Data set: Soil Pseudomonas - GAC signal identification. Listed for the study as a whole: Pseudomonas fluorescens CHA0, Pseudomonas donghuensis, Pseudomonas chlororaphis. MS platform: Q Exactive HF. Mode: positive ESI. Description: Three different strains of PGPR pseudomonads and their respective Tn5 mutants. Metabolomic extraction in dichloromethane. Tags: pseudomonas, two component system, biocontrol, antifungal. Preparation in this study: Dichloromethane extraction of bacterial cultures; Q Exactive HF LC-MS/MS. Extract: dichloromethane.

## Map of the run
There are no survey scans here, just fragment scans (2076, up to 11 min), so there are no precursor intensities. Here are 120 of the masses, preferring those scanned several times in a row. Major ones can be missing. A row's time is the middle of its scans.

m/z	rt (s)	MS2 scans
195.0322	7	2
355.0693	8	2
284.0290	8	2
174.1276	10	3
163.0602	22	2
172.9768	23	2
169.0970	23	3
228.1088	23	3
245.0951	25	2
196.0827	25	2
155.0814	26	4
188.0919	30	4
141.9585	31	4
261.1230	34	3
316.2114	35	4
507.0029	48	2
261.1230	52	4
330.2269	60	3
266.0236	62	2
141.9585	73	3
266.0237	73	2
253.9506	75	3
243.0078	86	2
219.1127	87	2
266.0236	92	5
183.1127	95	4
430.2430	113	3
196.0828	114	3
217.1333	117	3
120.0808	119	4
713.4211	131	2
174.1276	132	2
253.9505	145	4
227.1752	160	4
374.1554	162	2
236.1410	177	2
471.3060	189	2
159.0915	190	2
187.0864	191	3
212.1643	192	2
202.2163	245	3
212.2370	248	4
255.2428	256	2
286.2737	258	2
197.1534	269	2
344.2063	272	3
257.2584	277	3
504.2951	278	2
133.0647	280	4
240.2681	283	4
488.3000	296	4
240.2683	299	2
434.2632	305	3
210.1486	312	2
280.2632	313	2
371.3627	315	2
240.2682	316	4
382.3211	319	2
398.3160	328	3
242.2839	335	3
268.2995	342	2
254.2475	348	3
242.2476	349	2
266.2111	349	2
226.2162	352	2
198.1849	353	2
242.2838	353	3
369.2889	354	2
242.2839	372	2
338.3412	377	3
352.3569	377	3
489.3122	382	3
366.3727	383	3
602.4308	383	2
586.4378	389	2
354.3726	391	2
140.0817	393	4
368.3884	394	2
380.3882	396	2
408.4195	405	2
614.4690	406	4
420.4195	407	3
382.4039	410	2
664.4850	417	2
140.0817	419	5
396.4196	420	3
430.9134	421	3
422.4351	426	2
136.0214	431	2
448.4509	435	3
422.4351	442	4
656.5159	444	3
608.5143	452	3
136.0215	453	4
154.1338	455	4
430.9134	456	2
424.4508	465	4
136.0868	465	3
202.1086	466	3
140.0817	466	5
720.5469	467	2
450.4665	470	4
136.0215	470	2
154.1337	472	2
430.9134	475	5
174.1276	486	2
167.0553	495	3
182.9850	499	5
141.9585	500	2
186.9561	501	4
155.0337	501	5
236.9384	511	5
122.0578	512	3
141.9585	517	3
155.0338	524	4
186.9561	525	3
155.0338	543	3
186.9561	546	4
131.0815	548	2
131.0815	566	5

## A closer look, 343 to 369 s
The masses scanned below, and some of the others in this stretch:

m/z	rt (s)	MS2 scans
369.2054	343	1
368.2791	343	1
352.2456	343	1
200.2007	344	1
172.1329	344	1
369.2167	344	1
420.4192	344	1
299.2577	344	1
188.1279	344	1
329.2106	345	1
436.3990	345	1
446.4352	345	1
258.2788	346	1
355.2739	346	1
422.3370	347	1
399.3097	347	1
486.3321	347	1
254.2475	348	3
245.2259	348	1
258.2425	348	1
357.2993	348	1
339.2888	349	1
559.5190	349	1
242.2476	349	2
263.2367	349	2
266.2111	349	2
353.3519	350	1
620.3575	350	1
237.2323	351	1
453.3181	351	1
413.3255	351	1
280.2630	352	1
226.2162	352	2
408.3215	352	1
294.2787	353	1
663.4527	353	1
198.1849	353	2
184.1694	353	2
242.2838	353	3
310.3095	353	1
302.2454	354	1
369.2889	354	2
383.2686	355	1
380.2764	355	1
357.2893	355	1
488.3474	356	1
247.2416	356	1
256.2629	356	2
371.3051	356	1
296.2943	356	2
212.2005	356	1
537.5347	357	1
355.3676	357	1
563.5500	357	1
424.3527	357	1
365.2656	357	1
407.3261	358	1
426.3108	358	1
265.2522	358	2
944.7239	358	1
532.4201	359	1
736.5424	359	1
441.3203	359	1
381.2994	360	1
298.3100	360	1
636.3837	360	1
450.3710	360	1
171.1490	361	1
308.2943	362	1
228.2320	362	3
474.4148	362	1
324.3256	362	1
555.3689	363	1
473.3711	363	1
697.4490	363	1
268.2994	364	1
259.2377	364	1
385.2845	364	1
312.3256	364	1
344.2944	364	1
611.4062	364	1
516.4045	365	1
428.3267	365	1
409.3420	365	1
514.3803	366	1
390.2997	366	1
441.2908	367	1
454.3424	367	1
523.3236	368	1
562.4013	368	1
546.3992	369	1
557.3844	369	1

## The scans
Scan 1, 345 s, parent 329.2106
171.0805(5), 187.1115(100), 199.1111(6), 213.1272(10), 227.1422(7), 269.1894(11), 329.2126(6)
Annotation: Composition C21H29O3+; not identified further. Confidence 1.00. Likely class: Prenol lipids.
Annotated peaks:
  m/z 329.2126 C21H29O3+ precursor
  m/z 269.1894 C19H25O+ loss of C2H4O2
  m/z 227.1422 C16H19O+
  m/z 213.1272 C15H17O+
  m/z 199.1111 C14H15O+
  m/z 187.1115 C13H15O+
  m/z 171.0805 C12H11O+

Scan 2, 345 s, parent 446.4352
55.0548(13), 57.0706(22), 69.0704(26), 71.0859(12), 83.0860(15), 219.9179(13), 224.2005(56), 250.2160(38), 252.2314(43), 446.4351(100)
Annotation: Composition C30H56NO+; not identified further. Confidence 0.96.
Annotated peaks:
  m/z 446.4351 C30H56NO+ precursor
  m/z 250.2160 C16H28NO+
  m/z 224.2005 C14H26NO+
  m/z 83.0860 C6H11+
  m/z 71.0859 C5H11+
  m/z 69.0704 C5H9+
  m/z 57.0706 C4H9+
  m/z 55.0548 C4H7+

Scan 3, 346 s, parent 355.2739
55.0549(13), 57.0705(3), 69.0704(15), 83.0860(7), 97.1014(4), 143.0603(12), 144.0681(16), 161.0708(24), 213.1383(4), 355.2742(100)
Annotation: Ion formula probably C23H35N2O+. Confidence 0.51.
Annotated peaks:
  m/z 355.2742 C23H35N2O+ precursor
  m/z 213.1383 C14H17N2+
  m/z 161.0708 C9H9N2O+
  m/z 144.0681 C9H8N2+•
  m/z 143.0603 C9H7N2+
  m/z 97.1014 C7H13+
  m/z 83.0860 C6H11+
  m/z 69.0704 C5H9+
  m/z 57.0705 C4H9+
  m/z 55.0549 C4H7+

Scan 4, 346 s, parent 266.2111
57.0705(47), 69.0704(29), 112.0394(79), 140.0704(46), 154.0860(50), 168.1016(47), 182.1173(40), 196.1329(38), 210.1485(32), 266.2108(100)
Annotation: Composition C16H28NO2+; not identified further. Confidence 0.98.
Annotated peaks:
  m/z 266.2108 C16H28NO2+ precursor
  m/z 210.1485 C12H20NO2+ loss of C4H8
  m/z 196.1329 C11H18NO2+ loss of C5H10
  m/z 182.1173 C10H16NO2+ loss of C6H12
  m/z 168.1016 C9H14NO2+ loss of C7H14
  m/z 154.0860 C8H12NO2+
  m/z 140.0704 C7H10NO2+
  m/z 112.0394 C5H6NO2+
  m/z 69.0704 C5H9+
  m/z 57.0705 C4H9+

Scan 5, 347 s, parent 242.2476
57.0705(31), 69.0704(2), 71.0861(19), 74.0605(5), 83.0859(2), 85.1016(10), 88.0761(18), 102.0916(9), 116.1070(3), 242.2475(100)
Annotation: Likely formula C15H31NO ([M+H]+, ion C15H32NO+). Confidence 0.99.
Candidates for C15H31NO [M+H]+, with the chance of each:
  Pentadecanamide, CCCCCCCCCCCCCCC(N)=O, p=0.21
  N-tridecylacetamide, CCCCCCCCCCCCCNC(C)=O, p=0.06
  other, p=0.73
Annotated peaks:
  m/z 242.2475 C15H32NO+ precursor
  m/z 116.1070 C6H14NO+
  m/z 102.0916 C5H12NO+
  m/z 88.0761 C4H10NO+
  m/z 85.1016 C6H13+
  m/z 83.0859 C6H11+
  m/z 74.0605 C3H8NO+
  m/z 71.0861 C5H11+
  m/z 69.0704 C5H9+
  m/z 57.0705 C4H9+

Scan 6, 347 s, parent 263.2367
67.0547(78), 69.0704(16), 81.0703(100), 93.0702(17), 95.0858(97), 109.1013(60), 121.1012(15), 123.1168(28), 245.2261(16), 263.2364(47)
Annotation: Composition C18H31O+; not identified further. Confidence 1.00.
Annotated peaks:
  m/z 263.2364 C18H31O+ precursor
  m/z 245.2261 C18H29+ loss of H2O
  m/z 123.1168 C9H15+
  m/z 121.1012 C9H13+
  m/z 109.1013 C8H13+
  m/z 95.0858 C7H11+
  m/z 93.0702 C7H9+
  m/z 81.0703 C6H9+
  m/z 69.0704 C5H9+
  m/z 67.0547 C5H7+

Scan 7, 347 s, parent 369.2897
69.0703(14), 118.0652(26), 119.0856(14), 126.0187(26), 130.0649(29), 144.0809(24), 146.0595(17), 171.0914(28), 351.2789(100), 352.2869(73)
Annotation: Ion formula probably C24H37N2O+. Confidence 0.64.
Annotated peaks:
  m/z 352.2869 C24H36N2+•
  m/z 351.2789 C24H35N2+ loss of H2O
  m/z 171.0914 C11H11N2+
  m/z 146.0595 C9H8NO+
  m/z 144.0809 C10H10N+
  m/z 130.0649 C9H8N+
  m/z 119.0856 C9H11+
  m/z 118.0652 C8H8N+
  m/z 69.0703 C5H9+

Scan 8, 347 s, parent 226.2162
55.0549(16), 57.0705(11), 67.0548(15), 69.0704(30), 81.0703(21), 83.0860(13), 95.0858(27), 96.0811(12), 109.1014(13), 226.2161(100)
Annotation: Likely formula C14H27NO ([M+H]+, ion C14H28NO+). Confidence 0.82.
Annotated peaks:
  m/z 226.2161 C14H28NO+ precursor
  m/z 109.1014 C8H13+
  m/z 96.0811 C6H10N+
  m/z 95.0858 C7H11+
  m/z 83.0860 C6H11+
  m/z 81.0703 C6H9+
  m/z 69.0704 C5H9+
  m/z 67.0548 C5H7+
  m/z 57.0705 C4H9+
  m/z 55.0549 C4H7+

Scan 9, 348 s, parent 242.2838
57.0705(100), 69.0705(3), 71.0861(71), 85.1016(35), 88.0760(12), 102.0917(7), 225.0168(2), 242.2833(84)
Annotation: Composition C16H36N+; not identified further. Confidence 1.00. Likely class: Organonitrogen compounds.
Annotated peaks:
  m/z 242.2833 C16H36N+ precursor
  m/z 85.1016 C6H13+
  m/z 71.0861 C5H11+
  m/z 57.0705 C4H9+

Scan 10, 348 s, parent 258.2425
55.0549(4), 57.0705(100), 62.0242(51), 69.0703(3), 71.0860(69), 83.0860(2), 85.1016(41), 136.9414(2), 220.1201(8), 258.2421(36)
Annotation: Likely formula C15H31NO2 ([M+H]+, ion C15H32NO2+). Confidence 0.98.
Annotated peaks:
  m/z 258.2421 C15H32NO2+ precursor
  m/z 85.1016 C6H13+
  m/z 71.0860 C5H11+
  m/z 62.0242 CH4NO2+
  m/z 57.0705 C4H9+

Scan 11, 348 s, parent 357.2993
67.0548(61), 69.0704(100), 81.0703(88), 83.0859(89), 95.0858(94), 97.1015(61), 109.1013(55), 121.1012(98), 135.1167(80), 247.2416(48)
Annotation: Tentatively the lipid MG 18:1 (C21H40O4, [M+H]+). Confidence 0.51.
Annotated peaks:
  m/z 247.2416 C18H31+
  m/z 135.1167 C10H15+
  m/z 121.1012 C9H13+
  m/z 109.1013 C8H13+
  m/z 97.1015 C7H13+
  m/z 95.0858 C7H11+
  m/z 83.0859 C6H11+
  m/z 81.0703 C6H9+
  m/z 69.0704 C5H9+
  m/z 67.0548 C5H7+

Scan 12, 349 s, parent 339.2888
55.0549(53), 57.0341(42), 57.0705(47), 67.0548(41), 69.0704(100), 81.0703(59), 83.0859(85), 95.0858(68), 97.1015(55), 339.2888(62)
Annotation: Elutes with scan 11, and the two masses fit one molecule, C21H40O4, as [M+H]+ there and [M+H-H2O]+ here. So this ion is probably C21H39O3+.
Annotated peaks:
  m/z 339.2888 C21H39O3+ precursor
  m/z 97.1015 C7H13+
  m/z 95.0858 C7H11+
  m/z 83.0859 C6H11+
  m/z 81.0703 C6H9+
  m/z 69.0704 C5H9+
  m/z 67.0548 C5H7+
  m/z 57.0705 C4H9+
  m/z 57.0341 C3H5O+
  m/z 55.0549 C4H7+

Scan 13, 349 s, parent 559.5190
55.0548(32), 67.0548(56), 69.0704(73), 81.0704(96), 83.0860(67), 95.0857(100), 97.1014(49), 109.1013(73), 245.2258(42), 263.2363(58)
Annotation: Composition C36H67N2O2+; not identified further. Confidence 0.95.
Annotated peaks:
  m/z 263.2363 C18H31O+
  m/z 245.2258 C18H29+
  m/z 109.1013 C8H13+
  m/z 97.1014 C7H13+
  m/z 95.0857 C7H11+
  m/z 83.0860 C6H11+
  m/z 81.0704 C6H9+
  m/z 69.0704 C5H9+
  m/z 67.0548 C5H7+
  m/z 55.0548 C4H7+

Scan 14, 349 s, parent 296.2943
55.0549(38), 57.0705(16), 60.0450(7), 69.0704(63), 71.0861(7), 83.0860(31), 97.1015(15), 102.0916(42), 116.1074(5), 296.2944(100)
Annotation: Likely formula C19H37NO ([M+H]+, ion C19H38NO+). Confidence 0.87.
Annotated peaks:
  m/z 296.2944 C19H38NO+ precursor
  m/z 116.1074 C6H14NO+
  m/z 102.0916 C5H12NO+
  m/z 97.1015 C7H13+
  m/z 83.0860 C6H11+
  m/z 71.0861 C5H11+
  m/z 69.0704 C5H9+
  m/z 60.0450 C2H6NO+
  m/z 57.0705 C4H9+
  m/z 55.0549 C4H7+

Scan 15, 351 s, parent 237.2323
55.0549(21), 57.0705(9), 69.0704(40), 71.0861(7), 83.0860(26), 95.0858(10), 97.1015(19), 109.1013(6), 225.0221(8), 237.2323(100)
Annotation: Likely formula C15H28N2 ([M+H]+, ion C15H29N2+). Confidence 0.70.
Annotated peaks:
  m/z 237.2323 C15H29N2+ precursor
  m/z 109.1013 C8H13+
  m/z 97.1015 C7H13+
  m/z 95.0858 C7H11+
  m/z 83.0860 C6H11+
  m/z 71.0861 C5H11+
  m/z 69.0704 C5H9+
  m/z 57.0705 C4H9+
  m/z 55.0549 C4H7+

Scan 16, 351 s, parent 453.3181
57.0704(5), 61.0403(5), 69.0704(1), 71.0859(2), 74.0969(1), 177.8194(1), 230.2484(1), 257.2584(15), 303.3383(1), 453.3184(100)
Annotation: Fragments with one fitting formula: 74.0969 C4H12N+, 71.0859 C5H11+, 69.0704 C5H9+, 57.0704 C4H9+. No formula scored well. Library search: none.

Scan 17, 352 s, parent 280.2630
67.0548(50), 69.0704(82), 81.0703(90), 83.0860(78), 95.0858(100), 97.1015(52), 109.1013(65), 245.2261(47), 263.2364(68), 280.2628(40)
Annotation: Tentatively the lipid FA 18:2 amide (C18H33NO, [M+H]+). Confidence 0.66.
Annotated peaks:
  m/z 280.2628 C18H34NO+ precursor
  m/z 263.2364 C18H31O+ loss of NH3
  m/z 245.2261 C18H29+ loss of H2O + NH3
  m/z 109.1013 C8H13+
  m/z 97.1015 C7H13+
  m/z 95.0858 C7H11+
  m/z 83.0860 C6H11+
  m/z 81.0703 C6H9+
  m/z 69.0704 C5H9+
  m/z 67.0548 C5H7+

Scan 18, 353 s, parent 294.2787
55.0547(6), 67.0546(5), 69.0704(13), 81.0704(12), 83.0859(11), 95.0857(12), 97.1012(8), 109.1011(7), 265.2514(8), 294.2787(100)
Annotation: Composition C19H36NO+; not identified further. Confidence 1.00.
Annotated peaks:
  m/z 294.2787 C19H36NO+ precursor
  m/z 109.1011 C8H13+
  m/z 97.1012 C7H13+
  m/z 95.0857 C7H11+
  m/z 83.0859 C6H11+
  m/z 81.0704 C6H9+
  m/z 69.0704 C5H9+
  m/z 67.0546 C5H7+
  m/z 55.0547 C4H7+

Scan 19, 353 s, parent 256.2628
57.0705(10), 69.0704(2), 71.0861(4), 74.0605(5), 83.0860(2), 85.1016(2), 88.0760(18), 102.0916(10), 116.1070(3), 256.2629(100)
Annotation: C16H33NO, seen as [M+H]+. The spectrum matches Palmitamide, CCCCCCCCCCCCCCCC(N)=O (MSI level 2). Branching and double-bond position are not determined by this spectrum.
Annotated peaks:
  m/z 256.2629 C16H34NO+ precursor
  m/z 116.1070 C6H14NO+
  m/z 102.0916 C5H12NO+
  m/z 88.0760 C4H10NO+
  m/z 85.1016 C6H13+
  m/z 83.0860 C6H11+
  m/z 74.0605 C3H8NO+
  m/z 71.0861 C5H11+
  m/z 69.0704 C5H9+
  m/z 57.0705 C4H9+

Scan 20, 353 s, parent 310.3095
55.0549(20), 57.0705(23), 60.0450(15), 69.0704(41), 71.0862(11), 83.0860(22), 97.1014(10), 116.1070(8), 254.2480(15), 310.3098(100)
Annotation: Ion formula probably C20H40NO+. Confidence 0.79.
Annotated peaks:
  m/z 310.3098 C20H40NO+ precursor
  m/z 254.2480 C16H32NO+ loss of C4H8
  m/z 116.1070 C6H14NO+
  m/z 97.1014 C7H13+
  m/z 83.0860 C6H11+
  m/z 71.0862 C5H11+
  m/z 69.0704 C5H9+
  m/z 60.0450 C2H6NO+
  m/z 57.0705 C4H9+
  m/z 55.0549 C4H7+

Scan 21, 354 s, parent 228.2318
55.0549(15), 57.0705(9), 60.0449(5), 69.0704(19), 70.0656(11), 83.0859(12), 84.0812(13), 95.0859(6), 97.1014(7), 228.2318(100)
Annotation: Likely formula C14H29NO ([M+H]+, ion C14H30NO+). Confidence 0.85.
Annotated peaks:
  m/z 228.2318 C14H30NO+ precursor
  m/z 97.1014 C7H13+
  m/z 95.0859 C7H11+
  m/z 84.0812 C5H10N+
  m/z 83.0859 C6H11+
  m/z 70.0656 C4H8N+
  m/z 69.0704 C5H9+
  m/z 60.0449 C2H6NO+
  m/z 57.0705 C4H9+
  m/z 55.0549 C4H7+

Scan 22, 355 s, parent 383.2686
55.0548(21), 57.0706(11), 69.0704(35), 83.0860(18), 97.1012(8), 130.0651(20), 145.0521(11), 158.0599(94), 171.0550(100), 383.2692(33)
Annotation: Level 4: C24H35N2O2+.
Annotated peaks:
  m/z 383.2692 C24H35N2O2+ precursor
  m/z 171.0550 C10H7N2O+
  m/z 158.0599 C10H8NO+
  m/z 145.0521 C9H7NO+•
  m/z 130.0651 C9H8N+
  m/z 97.1012 C7H13+
  m/z 83.0860 C6H11+
  m/z 69.0704 C5H9+
  m/z 57.0706 C4H9+
  m/z 55.0548 C4H7+

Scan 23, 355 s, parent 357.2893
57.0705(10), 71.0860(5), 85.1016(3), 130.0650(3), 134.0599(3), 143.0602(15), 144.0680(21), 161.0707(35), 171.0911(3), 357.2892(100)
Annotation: Ion formula probably C23H37N2O+. Confidence 0.65.
Annotated peaks:
  m/z 357.2892 C23H37N2O+ precursor
  m/z 171.0911 C11H11N2+
  m/z 161.0707 C9H9N2O+
  m/z 144.0680 C9H8N2+•
  m/z 143.0602 C9H7N2+
  m/z 134.0599 C8H8NO+
  m/z 130.0650 C9H8N+
  m/z 85.1016 C6H13+
  m/z 71.0860 C5H11+
  m/z 57.0705 C4H9+

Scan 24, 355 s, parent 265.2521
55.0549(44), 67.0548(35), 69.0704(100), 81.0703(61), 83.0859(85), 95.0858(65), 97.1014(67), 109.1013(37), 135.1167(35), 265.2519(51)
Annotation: Composition C18H33O+; not identified further. Confidence 1.00.
Annotated peaks:
  m/z 265.2519 C18H33O+ precursor
  m/z 135.1167 C10H15+
  m/z 109.1013 C8H13+
  m/z 97.1014 C7H13+
  m/z 95.0858 C7H11+
  m/z 83.0859 C6H11+
  m/z 81.0703 C6H9+
  m/z 69.0704 C5H9+
  m/z 67.0548 C5H7+
  m/z 55.0549 C4H7+

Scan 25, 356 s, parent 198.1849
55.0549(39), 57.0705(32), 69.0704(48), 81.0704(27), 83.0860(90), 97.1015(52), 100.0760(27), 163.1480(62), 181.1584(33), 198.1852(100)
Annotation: Composition C12H24NO+; not identified further. Confidence 1.00.
Candidates for C12H25NO2 [M+H-H2O]+, with the chance of each:
  3-hydroxydodecanamide, CCCCCCCCCC(O)CC(N)=O, p=0.07
  CCCCCCC(O)CCCCC(N)=O (in silico), p=0.03
  other, p=0.90
Annotated peaks:
  m/z 198.1852 C12H24NO+ precursor
  m/z 181.1584 C12H21O+ loss of NH3
  m/z 163.1480 C12H19+ loss of H2O + NH3
  m/z 100.0760 C5H10NO+ loss of C7H14
  m/z 97.1015 C7H13+
  m/z 83.0860 C6H11+
  m/z 81.0704 C6H9+
  m/z 69.0704 C5H9+
  m/z 57.0705 C4H9+
  m/z 55.0549 C4H7+

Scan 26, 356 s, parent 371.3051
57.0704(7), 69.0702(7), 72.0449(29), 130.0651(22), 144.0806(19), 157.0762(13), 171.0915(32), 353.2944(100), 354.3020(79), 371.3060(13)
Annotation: Likely formula C24H38N2O ([M+H]+, ion C24H39N2O+). Confidence 0.84. Likely class: Indoles and derivatives.
Annotated peaks:
  m/z 371.3060 C24H39N2O+ precursor
  m/z 353.2944 C24H37N2+ loss of H2O
  m/z 171.0915 C11H11N2+
  m/z 157.0762 C10H9N2+
  m/z 144.0806 C10H10N+
  m/z 130.0651 C9H8N+
  m/z 72.0449 C3H6NO+
  m/z 69.0702 C5H9+
  m/z 57.0704 C4H9+

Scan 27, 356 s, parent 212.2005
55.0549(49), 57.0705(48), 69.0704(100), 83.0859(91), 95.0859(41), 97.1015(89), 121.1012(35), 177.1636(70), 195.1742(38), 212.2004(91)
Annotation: Composition C13H26NO+; not identified further. Confidence 1.00.
Annotated peaks:
  m/z 212.2004 C13H26NO+ precursor
  m/z 195.1742 C13H23O+ loss of NH3
  m/z 177.1636 C13H21+ loss of H2O + NH3
  m/z 97.1015 C7H13+
  m/z 95.0859 C7H11+
  m/z 83.0859 C6H11+
  m/z 69.0704 C5H9+
  m/z 57.0705 C4H9+
  m/z 55.0549 C4H7+

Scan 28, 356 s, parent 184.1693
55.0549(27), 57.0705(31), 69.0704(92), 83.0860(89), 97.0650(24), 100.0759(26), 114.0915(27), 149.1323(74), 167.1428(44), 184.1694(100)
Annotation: Composition C11H22NO+; not identified further. Confidence 0.99.
Annotated peaks:
  m/z 184.1694 C11H22NO+ precursor
  m/z 167.1428 C11H19O+ loss of NH3
  m/z 149.1323 C11H17+ loss of H2O + NH3
  m/z 114.0915 C6H12NO+ loss of C5H10
  m/z 100.0759 C5H10NO+ loss of C6H12
  m/z 97.0650 C6H9O+ loss of C5H13N
  m/z 83.0860 C6H11+
  m/z 69.0704 C5H9+
  m/z 57.0705 C4H9+
  m/z 55.0549 C4H7+

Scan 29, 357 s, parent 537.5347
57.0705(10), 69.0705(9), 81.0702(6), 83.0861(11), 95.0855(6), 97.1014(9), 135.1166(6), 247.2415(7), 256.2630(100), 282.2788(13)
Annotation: Composition C34H69N2O2+; not identified further. Confidence 0.90.
Annotated peaks:
  m/z 282.2788 C18H36NO+
  m/z 256.2630 C16H34NO+
  m/z 247.2415 C18H31+
  m/z 135.1166 C10H15+
  m/z 97.1014 C7H13+
  m/z 95.0855 C7H11+
  m/z 83.0861 C6H11+
  m/z 81.0702 C6H9+
  m/z 69.0705 C5H9+
  m/z 57.0705 C4H9+

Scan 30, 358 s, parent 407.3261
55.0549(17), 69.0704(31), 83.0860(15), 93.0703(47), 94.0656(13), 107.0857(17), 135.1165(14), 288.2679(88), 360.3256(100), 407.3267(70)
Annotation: Ion formula probably C24H43N2O3+. Confidence 0.81.
Annotated peaks:
  m/z 407.3267 C24H43N2O3+ precursor
  m/z 288.2679 C20H34N+
  m/z 135.1165 C10H15+
  m/z 107.0857 C8H11+
  m/z 94.0656 C6H8N+
  m/z 93.0703 C7H9+
  m/z 83.0860 C6H11+
  m/z 69.0704 C5H9+
  m/z 55.0549 C4H7+

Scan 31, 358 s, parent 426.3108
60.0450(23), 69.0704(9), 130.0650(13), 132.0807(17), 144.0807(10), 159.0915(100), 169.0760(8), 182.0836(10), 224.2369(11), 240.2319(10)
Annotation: Ion formula probably C26H40N3O2+. This ion alone may not settle the call. Confidence 0.70.
Annotated peaks:
  m/z 240.2319 C15H30NO+
  m/z 224.2369 C15H30N+
  m/z 169.0760 C11H9N2+
  m/z 159.0915 C10H11N2+
  m/z 144.0807 C10H10N+
  m/z 132.0807 C9H10N+
  m/z 130.0650 C9H8N+
  m/z 69.0704 C5H9+
  m/z 60.0450 C2H6NO+

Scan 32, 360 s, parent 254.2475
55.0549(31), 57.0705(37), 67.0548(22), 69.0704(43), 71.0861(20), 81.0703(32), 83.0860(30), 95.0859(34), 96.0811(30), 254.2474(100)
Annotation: Likely formula C16H31NO ([M+H]+, ion C16H32NO+). Confidence 0.74.
Annotated peaks:
  m/z 254.2474 C16H32NO+ precursor
  m/z 96.0811 C6H10N+
  m/z 95.0859 C7H11+
  m/z 83.0860 C6H11+
  m/z 81.0703 C6H9+
  m/z 71.0861 C5H11+
  m/z 69.0704 C5H9+
  m/z 67.0548 C5H7+
  m/z 57.0705 C4H9+
  m/z 55.0549 C4H7+

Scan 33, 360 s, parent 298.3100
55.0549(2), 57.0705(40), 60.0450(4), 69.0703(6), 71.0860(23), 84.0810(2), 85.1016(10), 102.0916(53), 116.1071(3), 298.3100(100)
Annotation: Likely formula C19H39NO ([M+H]+, ion C19H40NO+). Confidence 0.96.
Annotated peaks:
  m/z 298.3100 C19H40NO+ precursor
  m/z 116.1071 C6H14NO+
  m/z 102.0916 C5H12NO+
  m/z 85.1016 C6H13+
  m/z 84.0810 C5H10N+
  m/z 71.0860 C5H11+
  m/z 69.0703 C5H9+
  m/z 60.0450 C2H6NO+
  m/z 57.0705 C4H9+

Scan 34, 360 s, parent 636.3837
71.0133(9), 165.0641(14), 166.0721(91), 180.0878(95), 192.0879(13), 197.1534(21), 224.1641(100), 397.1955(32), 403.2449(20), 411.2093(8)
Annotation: Fragments with one fitting formula: 166.0721 C6H8N5O+, 71.0133 C3H3O2+. No formula scored well. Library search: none.

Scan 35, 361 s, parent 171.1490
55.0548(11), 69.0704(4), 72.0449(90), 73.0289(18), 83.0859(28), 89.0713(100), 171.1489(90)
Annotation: Likely formula C9H18N2O ([M+H]+, ion C9H19N2O+). Confidence 0.90.
Candidates for C9H18N2O [M+H]+, with the chance of each:
  3-Cyclohexyl-1,1-dimethylurea, CN(C)C(=O)NC1CCCCC1, p=0.28
  other, p=0.72
Annotated peaks:
  m/z 171.1489 C9H19N2O+ precursor
  m/z 89.0713 C3H9N2O+ loss of C6H10
  m/z 83.0859 C6H11+ loss of C3H8N2O
  m/z 72.0449 C3H6NO+ loss of C6H13N
  m/z 69.0704 C5H9+
  m/z 55.0548 C4H7+

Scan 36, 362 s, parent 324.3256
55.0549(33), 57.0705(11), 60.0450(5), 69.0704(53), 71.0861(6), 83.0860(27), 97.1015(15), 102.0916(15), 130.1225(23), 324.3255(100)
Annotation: Composition C21H42NO+; not identified further. Confidence 1.00.
Annotated peaks:
  m/z 324.3255 C21H42NO+ precursor
  m/z 130.1225 C7H16NO+
  m/z 102.0916 C5H12NO+
  m/z 97.1015 C7H13+
  m/z 83.0860 C6H11+
  m/z 71.0861 C5H11+
  m/z 69.0704 C5H9+
  m/z 60.0450 C2H6NO+
  m/z 57.0705 C4H9+
  m/z 55.0549 C4H7+

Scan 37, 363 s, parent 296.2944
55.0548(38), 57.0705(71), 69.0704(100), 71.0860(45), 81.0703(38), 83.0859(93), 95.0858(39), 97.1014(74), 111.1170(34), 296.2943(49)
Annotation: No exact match. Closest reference: FA 18:1 amide ([M+H]+ 282.2791), shifted by +14.0157 (+CH2). Formula C19H37NO, [M+H]+. Suggests one more CH2 (methylated form or homolog).
Annotated peaks:
  m/z 296.2943 C19H38NO+ precursor
  m/z 111.1170 C8H15+
  m/z 97.1014 C7H13+
  m/z 95.0858 C7H11+
  m/z 83.0859 C6H11+
  m/z 81.0703 C6H9+
  m/z 71.0860 C5H11+
  m/z 69.0704 C5H9+
  m/z 57.0705 C4H9+
  m/z 55.0548 C4H7+

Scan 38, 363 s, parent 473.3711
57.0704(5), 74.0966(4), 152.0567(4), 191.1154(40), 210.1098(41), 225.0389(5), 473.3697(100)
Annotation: Ion formula probably C27H50N2NaO3+. This ion alone may not settle the call. Confidence 0.64.
Annotated peaks:
  m/z 473.3697 C27H50N2NaO3+ precursor
  m/z 210.1098 C9H17NNaO3+
  m/z 191.1154 C9H16N2NaO+
  m/z 74.0966 C4H12N+
  m/z 57.0704 C4H9+

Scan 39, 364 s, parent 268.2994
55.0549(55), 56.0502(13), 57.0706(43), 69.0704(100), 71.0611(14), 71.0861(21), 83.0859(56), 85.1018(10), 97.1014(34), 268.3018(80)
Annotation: Fragments with one fitting formula: 97.1014 C7H13+, 85.1018 C6H13+, 83.0859 C6H11+, 69.0704 C5H9+. No formula scored well. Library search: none.

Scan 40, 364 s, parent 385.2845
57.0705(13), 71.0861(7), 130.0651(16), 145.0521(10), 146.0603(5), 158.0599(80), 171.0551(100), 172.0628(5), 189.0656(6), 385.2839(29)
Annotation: Likely formula C24H36N2O2 ([M+H]+, ion C24H37N2O2+). Confidence 0.81.
Annotated peaks:
  m/z 385.2839 C24H37N2O2+ precursor
  m/z 189.0656 C10H9N2O2+
  m/z 171.0551 C10H7N2O+
  m/z 158.0599 C10H8NO+
  m/z 146.0603 C9H8NO+
  m/z 130.0651 C9H8N+
  m/z 71.0861 C5H11+
  m/z 57.0705 C4H9+

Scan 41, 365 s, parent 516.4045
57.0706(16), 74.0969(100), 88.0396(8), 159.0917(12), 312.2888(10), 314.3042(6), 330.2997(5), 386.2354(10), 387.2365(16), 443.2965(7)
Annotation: Ion formula probably C32H54NO4+. Confidence 0.83.
Annotated peaks:
  m/z 330.2997 C19H40NO3+
  m/z 88.0396 C3H6NO2+
  m/z 74.0969 C4H12N+
  m/z 57.0706 C4H9+

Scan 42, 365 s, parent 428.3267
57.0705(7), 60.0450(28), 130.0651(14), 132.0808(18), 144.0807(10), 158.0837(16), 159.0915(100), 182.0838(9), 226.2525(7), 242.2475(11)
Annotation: C26H42N3O2+ fits the precursor's mass; [M+H]+ of C26H41N3O2. Structure not assigned.
Annotated peaks:
  m/z 242.2475 C15H32NO+
  m/z 226.2525 C15H32N+
  m/z 159.0915 C10H11N2+
  m/z 158.0837 C10H10N2+•
  m/z 144.0807 C10H10N+
  m/z 132.0808 C9H10N+
  m/z 130.0651 C9H8N+
  m/z 60.0450 C2H6NO+
  m/z 57.0705 C4H9+

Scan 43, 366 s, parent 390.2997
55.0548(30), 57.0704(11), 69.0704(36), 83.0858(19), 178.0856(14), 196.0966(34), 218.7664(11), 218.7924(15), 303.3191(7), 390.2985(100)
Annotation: Likely formula C24H39NO3 ([M+H]+, ion C24H40NO3+). Confidence 0.70.
Annotated peaks:
  m/z 390.2985 C24H40NO3+ precursor
  m/z 196.0966 C10H14NO3+
  m/z 178.0856 C10H12NO2+
  m/z 83.0858 C6H11+
  m/z 69.0704 C5H9+
  m/z 57.0704 C4H9+
  m/z 55.0548 C4H7+

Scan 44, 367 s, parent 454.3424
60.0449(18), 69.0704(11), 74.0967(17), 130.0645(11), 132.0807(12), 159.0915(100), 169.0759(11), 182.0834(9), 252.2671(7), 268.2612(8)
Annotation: Ion formula probably C28H44N3O2+. Confidence 0.70.
Annotated peaks:
  m/z 169.0759 C11H9N2+
  m/z 159.0915 C10H11N2+
  m/z 132.0807 C9H10N+
  m/z 130.0645 C9H8N+
  m/z 74.0967 C4H12N+
  m/z 69.0704 C5H9+
  m/z 60.0449 C2H6NO+

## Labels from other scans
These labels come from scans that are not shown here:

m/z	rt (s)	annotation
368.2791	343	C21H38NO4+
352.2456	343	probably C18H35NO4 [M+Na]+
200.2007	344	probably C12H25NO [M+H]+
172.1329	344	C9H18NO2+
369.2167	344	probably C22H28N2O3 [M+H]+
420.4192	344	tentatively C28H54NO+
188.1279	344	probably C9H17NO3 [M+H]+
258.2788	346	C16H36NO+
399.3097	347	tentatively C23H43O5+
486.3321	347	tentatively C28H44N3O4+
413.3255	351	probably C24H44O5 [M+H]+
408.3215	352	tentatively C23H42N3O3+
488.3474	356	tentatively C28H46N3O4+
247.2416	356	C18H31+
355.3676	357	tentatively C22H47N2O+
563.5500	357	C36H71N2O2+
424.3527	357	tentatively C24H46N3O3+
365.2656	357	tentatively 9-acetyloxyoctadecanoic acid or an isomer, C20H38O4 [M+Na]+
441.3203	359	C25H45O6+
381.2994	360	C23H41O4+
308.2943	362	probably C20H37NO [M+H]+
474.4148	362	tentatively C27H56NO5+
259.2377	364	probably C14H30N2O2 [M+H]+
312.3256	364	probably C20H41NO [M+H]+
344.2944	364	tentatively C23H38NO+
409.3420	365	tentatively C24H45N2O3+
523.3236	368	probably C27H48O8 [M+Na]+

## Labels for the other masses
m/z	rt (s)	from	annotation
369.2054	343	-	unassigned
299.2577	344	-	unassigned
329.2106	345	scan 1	C21H29O3+
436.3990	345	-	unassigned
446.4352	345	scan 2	C30H56NO+
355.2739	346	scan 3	tentatively C23H35N2O+
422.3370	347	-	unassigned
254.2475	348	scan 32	probably C16H31NO [M+H]+
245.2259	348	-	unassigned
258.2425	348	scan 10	probably C15H31NO2 [M+H]+
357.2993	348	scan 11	tentatively MG 18:1, C21H40O4 [M+H]+
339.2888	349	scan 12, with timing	probably [M+H-H2O]+ of the molecule that gives 357.2993 (tentatively MG 18:1)
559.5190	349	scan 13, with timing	probably [2M+H]+ of the molecule that gives 280.2630 (tentatively FA 18:2 amide)
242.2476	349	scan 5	probably C15H31NO [M+H]+
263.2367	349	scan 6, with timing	probably [M+H-NH3]+ of the molecule that gives 280.2630 (tentatively FA 18:2 amide)
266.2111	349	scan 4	C16H28NO2+
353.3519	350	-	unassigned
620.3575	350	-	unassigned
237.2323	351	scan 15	probably C15H28N2 [M+H]+
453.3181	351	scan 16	unassigned
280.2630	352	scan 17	tentatively FA 18:2 amide, C18H33NO [M+H]+
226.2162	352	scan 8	probably C14H27NO [M+H]+
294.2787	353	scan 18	C19H36NO+
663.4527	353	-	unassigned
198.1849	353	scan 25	C12H24NO+
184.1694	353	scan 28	C11H22NO+
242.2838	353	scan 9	C16H36N+
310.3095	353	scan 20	tentatively C20H40NO+
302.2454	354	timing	probably [M+Na]+ of the molecule that gives 280.2630 (tentatively FA 18:2 amide)
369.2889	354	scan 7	tentatively C24H37N2O+
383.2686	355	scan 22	C24H35N2O2+
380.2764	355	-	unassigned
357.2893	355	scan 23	tentatively C23H37N2O+
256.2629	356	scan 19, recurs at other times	putatively Palmitamide or an isomer, C16H33NO [M+H]+, usually a lab contaminant (perhaps background, or a peak's tail)
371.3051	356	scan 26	probably C24H38N2O [M+H]+
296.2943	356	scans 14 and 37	probably C19H37NO [M+H]+
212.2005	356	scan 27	C13H26NO+
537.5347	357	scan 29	C34H69N2O2+
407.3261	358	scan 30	tentatively C24H43N2O3+
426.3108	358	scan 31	tentatively C26H40N3O2+
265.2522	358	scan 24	C18H33O+
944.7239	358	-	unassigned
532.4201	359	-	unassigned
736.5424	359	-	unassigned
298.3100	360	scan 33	probably C19H39NO [M+H]+
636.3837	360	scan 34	unassigned
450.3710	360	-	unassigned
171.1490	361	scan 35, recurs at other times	probably C9H18N2O [M+H]+ (perhaps background, or a peak's tail)
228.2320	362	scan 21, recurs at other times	probably C14H29NO [M+H]+ (perhaps background, or a peak's tail)
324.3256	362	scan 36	C21H42NO+
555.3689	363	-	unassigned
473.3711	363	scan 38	tentatively C27H50N2NaO3+
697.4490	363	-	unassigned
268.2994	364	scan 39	unassigned
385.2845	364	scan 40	probably C24H36N2O2 [M+H]+
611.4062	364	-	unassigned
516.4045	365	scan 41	tentatively C32H54NO4+
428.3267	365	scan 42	probably C26H41N3O2 [M+H]+
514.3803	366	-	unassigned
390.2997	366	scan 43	probably C24H39NO3 [M+H]+
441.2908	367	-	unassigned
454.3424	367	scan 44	tentatively C28H44N3O2+
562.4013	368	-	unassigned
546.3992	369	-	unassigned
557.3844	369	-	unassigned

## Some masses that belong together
- At 348 s, 2 masses probably come from one molecule, tentatively MG 18:1 (C21H40O4): 357.2993 [M+H]+ and 339.2888 [M+H-H2O]+.
- At 352 s, 4 masses probably come from one molecule, tentatively FA 18:2 amide (C18H33NO): 280.2630 [M+H]+, 302.2454 [M+Na]+, 559.5190 [2M+H]+ and 263.2367 [M+H-NH3]+.